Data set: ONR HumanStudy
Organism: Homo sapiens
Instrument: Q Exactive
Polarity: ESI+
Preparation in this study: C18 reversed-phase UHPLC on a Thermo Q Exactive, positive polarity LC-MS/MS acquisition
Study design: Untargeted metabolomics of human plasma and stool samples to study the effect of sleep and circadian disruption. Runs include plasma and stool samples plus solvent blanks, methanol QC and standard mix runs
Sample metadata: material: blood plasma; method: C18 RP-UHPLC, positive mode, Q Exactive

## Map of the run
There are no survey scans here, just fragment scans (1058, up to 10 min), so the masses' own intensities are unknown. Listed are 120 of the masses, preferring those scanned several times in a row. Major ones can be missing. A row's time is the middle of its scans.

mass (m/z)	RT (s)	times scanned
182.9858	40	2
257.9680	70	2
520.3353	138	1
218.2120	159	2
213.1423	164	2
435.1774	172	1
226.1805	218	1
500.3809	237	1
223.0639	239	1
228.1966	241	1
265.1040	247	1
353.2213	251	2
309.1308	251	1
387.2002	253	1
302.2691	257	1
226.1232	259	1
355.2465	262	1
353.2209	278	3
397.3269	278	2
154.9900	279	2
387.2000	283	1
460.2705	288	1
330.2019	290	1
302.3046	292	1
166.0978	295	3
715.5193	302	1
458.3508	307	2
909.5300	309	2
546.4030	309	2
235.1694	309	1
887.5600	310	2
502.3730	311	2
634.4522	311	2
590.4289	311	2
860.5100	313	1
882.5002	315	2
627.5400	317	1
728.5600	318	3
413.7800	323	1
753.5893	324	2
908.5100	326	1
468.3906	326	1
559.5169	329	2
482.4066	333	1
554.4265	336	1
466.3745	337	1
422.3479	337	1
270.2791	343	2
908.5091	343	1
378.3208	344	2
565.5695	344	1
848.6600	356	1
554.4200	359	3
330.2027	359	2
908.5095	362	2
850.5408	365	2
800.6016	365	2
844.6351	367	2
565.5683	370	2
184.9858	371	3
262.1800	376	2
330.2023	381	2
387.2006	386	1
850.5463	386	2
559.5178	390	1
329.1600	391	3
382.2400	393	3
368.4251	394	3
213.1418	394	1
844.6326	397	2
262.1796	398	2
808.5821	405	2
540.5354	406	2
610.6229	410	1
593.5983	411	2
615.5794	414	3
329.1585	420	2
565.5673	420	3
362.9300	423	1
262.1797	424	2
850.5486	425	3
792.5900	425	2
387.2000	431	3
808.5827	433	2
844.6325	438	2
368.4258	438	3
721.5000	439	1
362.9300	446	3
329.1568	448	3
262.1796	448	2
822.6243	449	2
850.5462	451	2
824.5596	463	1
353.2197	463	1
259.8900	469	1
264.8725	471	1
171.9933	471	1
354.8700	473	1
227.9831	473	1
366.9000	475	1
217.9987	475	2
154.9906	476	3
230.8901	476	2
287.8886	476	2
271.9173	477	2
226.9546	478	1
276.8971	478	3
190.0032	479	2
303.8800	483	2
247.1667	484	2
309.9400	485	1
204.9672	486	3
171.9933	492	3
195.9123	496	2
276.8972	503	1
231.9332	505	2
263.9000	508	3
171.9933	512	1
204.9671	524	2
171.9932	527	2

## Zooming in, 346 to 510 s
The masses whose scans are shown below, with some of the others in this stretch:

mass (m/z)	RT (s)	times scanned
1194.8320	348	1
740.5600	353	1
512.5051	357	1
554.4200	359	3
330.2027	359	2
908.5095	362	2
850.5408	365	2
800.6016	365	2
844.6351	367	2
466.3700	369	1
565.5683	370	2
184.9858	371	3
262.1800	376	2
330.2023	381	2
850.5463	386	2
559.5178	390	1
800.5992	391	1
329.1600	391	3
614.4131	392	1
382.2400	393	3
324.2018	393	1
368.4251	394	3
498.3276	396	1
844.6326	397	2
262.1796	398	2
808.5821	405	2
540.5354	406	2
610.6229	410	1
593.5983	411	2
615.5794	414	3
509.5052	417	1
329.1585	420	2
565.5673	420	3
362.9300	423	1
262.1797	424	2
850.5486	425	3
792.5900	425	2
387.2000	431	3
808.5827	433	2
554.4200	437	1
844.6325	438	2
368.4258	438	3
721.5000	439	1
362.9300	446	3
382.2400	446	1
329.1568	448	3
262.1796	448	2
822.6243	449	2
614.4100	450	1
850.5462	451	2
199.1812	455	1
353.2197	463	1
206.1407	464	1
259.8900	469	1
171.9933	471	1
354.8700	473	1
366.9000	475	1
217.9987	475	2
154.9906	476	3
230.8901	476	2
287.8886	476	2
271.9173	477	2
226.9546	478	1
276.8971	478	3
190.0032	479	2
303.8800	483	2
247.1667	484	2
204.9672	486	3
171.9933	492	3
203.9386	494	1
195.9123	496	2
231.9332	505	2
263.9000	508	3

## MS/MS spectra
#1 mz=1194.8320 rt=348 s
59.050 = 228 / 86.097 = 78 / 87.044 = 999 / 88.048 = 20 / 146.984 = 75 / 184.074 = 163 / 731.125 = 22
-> Formula: undetermined. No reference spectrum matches.

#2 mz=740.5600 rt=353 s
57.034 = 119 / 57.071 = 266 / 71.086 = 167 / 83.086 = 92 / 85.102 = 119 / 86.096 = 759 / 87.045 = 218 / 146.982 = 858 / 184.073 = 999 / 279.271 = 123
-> Ion formula C40H80NNaO7P+; adduct and structure open. Confidence 0.92. Likely class: Glycerophospholipids.
Assigned peaks:
57.034: C3H5O+
57.071: C4H9+
71.086: C5H11+
83.086: C6H11+
85.102: C6H13+
86.096: C5H12N+
87.045: C4H7O2+
146.982: C2H5NaO4P+

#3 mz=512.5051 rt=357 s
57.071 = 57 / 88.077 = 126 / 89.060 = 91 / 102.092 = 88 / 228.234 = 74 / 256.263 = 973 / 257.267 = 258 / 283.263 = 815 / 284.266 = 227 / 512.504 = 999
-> Ion formula C32H66NO3+; adduct and structure open. Confidence 0.99.
Assigned peaks:
57.071: C4H9+
88.077: C4H10NO+
102.092: C5H12NO+
228.234: C14H30NO+
256.263: C16H34NO+
283.263: C18H35O2+
512.504: precursor

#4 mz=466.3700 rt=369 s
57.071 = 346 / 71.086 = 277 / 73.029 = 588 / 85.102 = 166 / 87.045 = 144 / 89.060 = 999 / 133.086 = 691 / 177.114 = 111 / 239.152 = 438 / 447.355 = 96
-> Formula: undetermined. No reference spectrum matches.

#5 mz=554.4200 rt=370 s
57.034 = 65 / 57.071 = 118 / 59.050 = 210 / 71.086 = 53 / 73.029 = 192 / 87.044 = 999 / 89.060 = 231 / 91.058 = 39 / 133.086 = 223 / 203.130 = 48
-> Formula: undetermined. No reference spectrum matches.

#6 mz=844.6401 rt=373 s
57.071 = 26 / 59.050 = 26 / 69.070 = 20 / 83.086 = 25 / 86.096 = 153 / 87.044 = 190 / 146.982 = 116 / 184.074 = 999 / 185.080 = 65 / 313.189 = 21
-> Formula: undetermined. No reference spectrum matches.

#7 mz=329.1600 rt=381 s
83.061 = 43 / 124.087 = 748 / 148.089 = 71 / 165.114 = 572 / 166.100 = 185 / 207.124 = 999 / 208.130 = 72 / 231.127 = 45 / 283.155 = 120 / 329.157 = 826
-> Precursor loses CH2O2 to 283.155. Formula candidates: C17H21N4O3+ 0.69. If right, neutral C17H20N4O3, [M+H]+. Assuming C17H21N4O3+: assigned product ions: 283.155 C16H19N4O+, 207.124 C10H15N4O+, 165.114 C8H13N4+, 124.087 C6H10N3+, 83.061 C4H7N2+. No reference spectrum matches.

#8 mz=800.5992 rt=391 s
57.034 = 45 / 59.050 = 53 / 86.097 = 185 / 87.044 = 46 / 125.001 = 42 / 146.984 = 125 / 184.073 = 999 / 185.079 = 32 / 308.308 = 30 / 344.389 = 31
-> Formula: undetermined. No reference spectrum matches.

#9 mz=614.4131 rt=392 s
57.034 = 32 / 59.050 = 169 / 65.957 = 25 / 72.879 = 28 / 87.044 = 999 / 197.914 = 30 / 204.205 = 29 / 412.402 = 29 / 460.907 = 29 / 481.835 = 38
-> Tentative composition C29H60NO12+. Confidence 0.52.
Assigned peaks:
59.050: C3H7O+
87.044: C4H7O2+

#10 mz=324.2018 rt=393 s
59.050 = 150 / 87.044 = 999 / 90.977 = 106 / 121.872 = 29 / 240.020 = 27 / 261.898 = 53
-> Ion C14H30NO7+, likely [M+NH4]+ of C14H26O7; structure open. Confidence 0.74.
Assigned peaks:
59.050: C3H7O+
87.044: C4H7O2+

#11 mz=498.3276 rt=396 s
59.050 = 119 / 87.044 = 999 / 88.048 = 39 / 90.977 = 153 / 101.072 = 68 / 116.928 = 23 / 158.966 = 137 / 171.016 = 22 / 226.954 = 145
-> Ion C23H48NO10+, likely [M+NH4]+ of C23H44O10; structure open. Confidence 0.74.
Assigned peaks:
59.050: C3H7O+
87.044: C4H7O2+
Candidates for C23H44O10 [M+NH4]+, with the chance of each:
CC(=O)OCCOCC(C)OCC(C)OCC(C)OCC(C)OCC(C)OCCOC(C)=O (in silico) 0.06
CC(COC(C)COC(C)COC(C)COC(C)COC(C)COC(C)COC=O)OC=O (in silico) 0.05
not listed 0.89

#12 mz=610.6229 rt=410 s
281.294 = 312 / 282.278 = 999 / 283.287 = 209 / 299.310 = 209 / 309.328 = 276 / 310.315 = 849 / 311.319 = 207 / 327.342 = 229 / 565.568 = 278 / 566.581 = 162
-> Tentative composition C38H80N3O2+. Another ion of the same compound would help confirm this. Confidence 0.81.
Assigned peaks:
281.294: C18H37N2+
282.278: C18H36NO+
309.328: C20H41N2+
565.568: C36H73N2O2+ loss of C2H7N

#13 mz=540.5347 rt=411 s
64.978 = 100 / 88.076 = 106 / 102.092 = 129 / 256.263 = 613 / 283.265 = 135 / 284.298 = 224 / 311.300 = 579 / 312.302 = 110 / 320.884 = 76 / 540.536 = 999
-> Tentative composition C34H70NO3+. The call may need more than this one scan.

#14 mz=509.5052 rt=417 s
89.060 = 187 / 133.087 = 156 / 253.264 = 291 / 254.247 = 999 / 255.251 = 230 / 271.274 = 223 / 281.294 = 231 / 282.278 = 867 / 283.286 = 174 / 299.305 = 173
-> [M+H]+ of C32H64N2O2; probably N-[2-(tetradecanoylamino)ethyl]hexadecanamide, CCCCCCCCCCCCCCCC(=O)NCCNC(=O)CCCCCCCCCCCCC or a near isomer. Confidence 0.78.
Assigned peaks:
253.264: C16H33N2+
254.247: C16H32NO+
271.274: C16H35N2O+
281.294: C18H37N2+
282.278: C18H36NO+
299.305: C18H39N2O+

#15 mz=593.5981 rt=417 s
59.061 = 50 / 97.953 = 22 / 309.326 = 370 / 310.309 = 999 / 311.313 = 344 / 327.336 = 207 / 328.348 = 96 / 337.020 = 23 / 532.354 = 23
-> [M+H]+ of C38H76N2O2; probably CCCCCCCCCCCCCCCCCC(=O)NCCNC(=O)CCCCCCCCCCCCCCCCC or a near isomer. Confidence 0.75. Likely class: Fatty Acyls.
Assigned peaks:
59.061: C2H7N2+
309.326: C20H41N2+
310.309: C20H40NO+
327.336: C20H43N2O+

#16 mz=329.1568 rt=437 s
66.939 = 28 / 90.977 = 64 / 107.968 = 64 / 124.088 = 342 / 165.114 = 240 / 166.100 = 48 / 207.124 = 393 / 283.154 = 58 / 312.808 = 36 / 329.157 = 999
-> Formula: undetermined. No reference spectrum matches.

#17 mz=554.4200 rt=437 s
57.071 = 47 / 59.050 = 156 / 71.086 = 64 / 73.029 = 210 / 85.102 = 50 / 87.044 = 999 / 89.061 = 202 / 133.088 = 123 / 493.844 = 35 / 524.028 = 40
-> Formula: undetermined. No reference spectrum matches.

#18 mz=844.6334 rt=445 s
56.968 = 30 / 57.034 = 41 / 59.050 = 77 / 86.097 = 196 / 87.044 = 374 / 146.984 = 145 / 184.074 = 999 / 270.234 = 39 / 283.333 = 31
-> Formula: undetermined. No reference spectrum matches.

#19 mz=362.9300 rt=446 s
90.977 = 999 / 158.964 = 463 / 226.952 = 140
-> Likely salt cluster ion. Confidence 0.97.

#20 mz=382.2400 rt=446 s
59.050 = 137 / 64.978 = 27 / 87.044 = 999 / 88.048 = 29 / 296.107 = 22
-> Formula candidates: C21H36NO3S+ 0.35; C24H32NO3+ 0.11. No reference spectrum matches.

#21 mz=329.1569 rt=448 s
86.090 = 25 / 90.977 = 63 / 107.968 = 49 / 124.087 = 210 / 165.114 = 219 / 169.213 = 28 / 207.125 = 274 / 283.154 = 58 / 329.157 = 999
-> Formula: undetermined. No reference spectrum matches.

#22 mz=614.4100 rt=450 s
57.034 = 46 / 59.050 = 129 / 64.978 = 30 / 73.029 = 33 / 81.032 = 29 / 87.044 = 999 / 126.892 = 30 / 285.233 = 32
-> Tentative composition C29H60NO12+. Confidence 0.52.
Assigned peaks:
57.034: C3H5O+
59.050: C3H7O+
87.044: C4H7O2+

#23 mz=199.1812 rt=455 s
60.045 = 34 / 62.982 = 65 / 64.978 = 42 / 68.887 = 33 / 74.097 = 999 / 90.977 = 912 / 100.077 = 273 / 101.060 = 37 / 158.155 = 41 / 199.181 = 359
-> Tentative composition C11H23N2O+. Confidence 0.61.
Assigned peaks:
74.097: C4H12N+
100.077: C5H10NO+ loss of C6H13N
158.155: C9H20NO+ loss of C2H3N
199.181: precursor
Candidates for C11H22N2O [M+H]+, with the chance of each:
3-cyclohexyl-1,1-diethylurea, CCN(CC)C(=O)NC1CCCCC1 0.29
not listed 0.71

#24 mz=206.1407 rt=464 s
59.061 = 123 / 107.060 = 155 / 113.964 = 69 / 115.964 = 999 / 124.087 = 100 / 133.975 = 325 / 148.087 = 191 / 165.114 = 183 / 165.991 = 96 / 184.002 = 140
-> Tentative composition C10H16N5+. The call may need more than this one scan. Much of the strong signal is not assigned to this ion.

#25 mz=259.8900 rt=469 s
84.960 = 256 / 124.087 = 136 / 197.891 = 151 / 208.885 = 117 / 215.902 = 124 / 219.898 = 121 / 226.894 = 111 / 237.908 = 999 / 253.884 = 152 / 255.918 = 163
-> Likely inorganic or metal-containing ion. Confidence 0.80.

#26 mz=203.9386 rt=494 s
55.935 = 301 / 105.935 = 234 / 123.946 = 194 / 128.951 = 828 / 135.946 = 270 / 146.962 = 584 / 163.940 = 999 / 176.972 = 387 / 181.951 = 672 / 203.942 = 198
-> Likely inorganic or metal-containing ion. Confidence 0.80.

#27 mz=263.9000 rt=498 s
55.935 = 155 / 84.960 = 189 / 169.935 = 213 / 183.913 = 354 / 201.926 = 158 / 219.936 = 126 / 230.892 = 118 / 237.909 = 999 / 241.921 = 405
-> Likely inorganic or metal-containing ion. Confidence 0.80.

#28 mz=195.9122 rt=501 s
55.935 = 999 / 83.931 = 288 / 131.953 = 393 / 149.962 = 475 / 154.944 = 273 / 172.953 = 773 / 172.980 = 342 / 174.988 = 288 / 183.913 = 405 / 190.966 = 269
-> Likely inorganic or metal-containing ion. Confidence 0.80.

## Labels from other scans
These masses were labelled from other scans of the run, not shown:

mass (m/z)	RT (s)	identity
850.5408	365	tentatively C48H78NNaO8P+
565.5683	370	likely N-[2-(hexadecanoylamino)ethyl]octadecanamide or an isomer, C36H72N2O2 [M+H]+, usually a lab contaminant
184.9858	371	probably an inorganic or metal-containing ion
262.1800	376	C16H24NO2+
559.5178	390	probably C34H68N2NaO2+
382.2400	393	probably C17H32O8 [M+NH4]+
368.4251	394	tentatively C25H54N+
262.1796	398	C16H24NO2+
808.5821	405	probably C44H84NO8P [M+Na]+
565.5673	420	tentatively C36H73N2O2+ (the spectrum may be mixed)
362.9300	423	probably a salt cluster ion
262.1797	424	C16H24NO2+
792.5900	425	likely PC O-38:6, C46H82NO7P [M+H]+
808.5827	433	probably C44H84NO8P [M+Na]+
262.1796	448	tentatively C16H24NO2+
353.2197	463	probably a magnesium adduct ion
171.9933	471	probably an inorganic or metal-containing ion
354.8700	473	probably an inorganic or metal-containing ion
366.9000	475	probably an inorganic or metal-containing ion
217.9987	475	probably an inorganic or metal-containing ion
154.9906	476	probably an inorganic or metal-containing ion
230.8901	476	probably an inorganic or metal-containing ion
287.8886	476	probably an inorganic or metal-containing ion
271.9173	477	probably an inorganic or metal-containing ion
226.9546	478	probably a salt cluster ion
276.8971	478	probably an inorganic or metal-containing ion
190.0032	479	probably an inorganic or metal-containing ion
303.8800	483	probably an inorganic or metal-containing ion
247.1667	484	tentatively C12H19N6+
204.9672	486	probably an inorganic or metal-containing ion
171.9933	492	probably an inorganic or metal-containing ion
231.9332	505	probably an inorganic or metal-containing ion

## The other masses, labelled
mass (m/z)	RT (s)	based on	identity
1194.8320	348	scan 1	unknown
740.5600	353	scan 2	C40H80NNaO7P+
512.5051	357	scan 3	C32H66NO3+
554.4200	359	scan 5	unknown
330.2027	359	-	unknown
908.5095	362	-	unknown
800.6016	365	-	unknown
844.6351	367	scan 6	unknown
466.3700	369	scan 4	unknown
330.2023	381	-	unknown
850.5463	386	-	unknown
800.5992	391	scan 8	unknown
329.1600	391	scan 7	unknown
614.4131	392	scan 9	tentatively C29H60NO12+
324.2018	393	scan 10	probably C14H26O7 [M+NH4]+
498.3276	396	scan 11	probably C23H44O10 [M+NH4]+
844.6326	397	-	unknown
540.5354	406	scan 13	tentatively C34H70NO3+
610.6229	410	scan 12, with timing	probably [M+NH4]+ of the molecule that gives 593.5983 (C38H76N2O2), usually a lab contaminant
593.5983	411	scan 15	likely CCCCCCCCCCCCCCCCCC(=O)NCCNC(=O)CCCCCCCCCCCCCCCCC or an isomer, C38H76N2O2 [M+H]+, usually a lab contaminant
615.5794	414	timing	probably [M+Na]+ of the molecule that gives 593.5983 (C38H76N2O2), usually a lab contaminant
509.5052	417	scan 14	likely N-[2-(tetradecanoylamino)ethyl]hexadecanamide or an isomer, C32H64N2O2 [M+H]+, usually a lab contaminant
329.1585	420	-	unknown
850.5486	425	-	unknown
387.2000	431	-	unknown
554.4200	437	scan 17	unknown
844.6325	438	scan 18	unknown
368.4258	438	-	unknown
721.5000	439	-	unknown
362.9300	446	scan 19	probably a salt cluster ion
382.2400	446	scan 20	unknown
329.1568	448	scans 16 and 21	unknown
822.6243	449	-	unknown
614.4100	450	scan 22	tentatively C29H60NO12+
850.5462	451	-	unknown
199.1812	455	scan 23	tentatively C11H23N2O+
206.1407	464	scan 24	tentatively C10H16N5+ (the spectrum may be mixed)
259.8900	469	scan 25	probably an inorganic or metal-containing ion
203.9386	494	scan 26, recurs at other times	probably an inorganic or metal-containing ion (perhaps background, or a peak's tail)
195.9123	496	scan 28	probably an inorganic or metal-containing ion
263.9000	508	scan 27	probably an inorganic or metal-containing ion

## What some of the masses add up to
- At 411 s, 3 masses probably come from one molecule, likely CCCCCCCCCCCCCCCCCC(=O)NCCNC(=O)CCCCCCCCCCCCCCCCC or an isomer (C38H76N2O2), usually a lab contaminant: 593.5983 [M+H]+, 615.5794 [M+Na]+ and 610.6229 [M+NH4]+.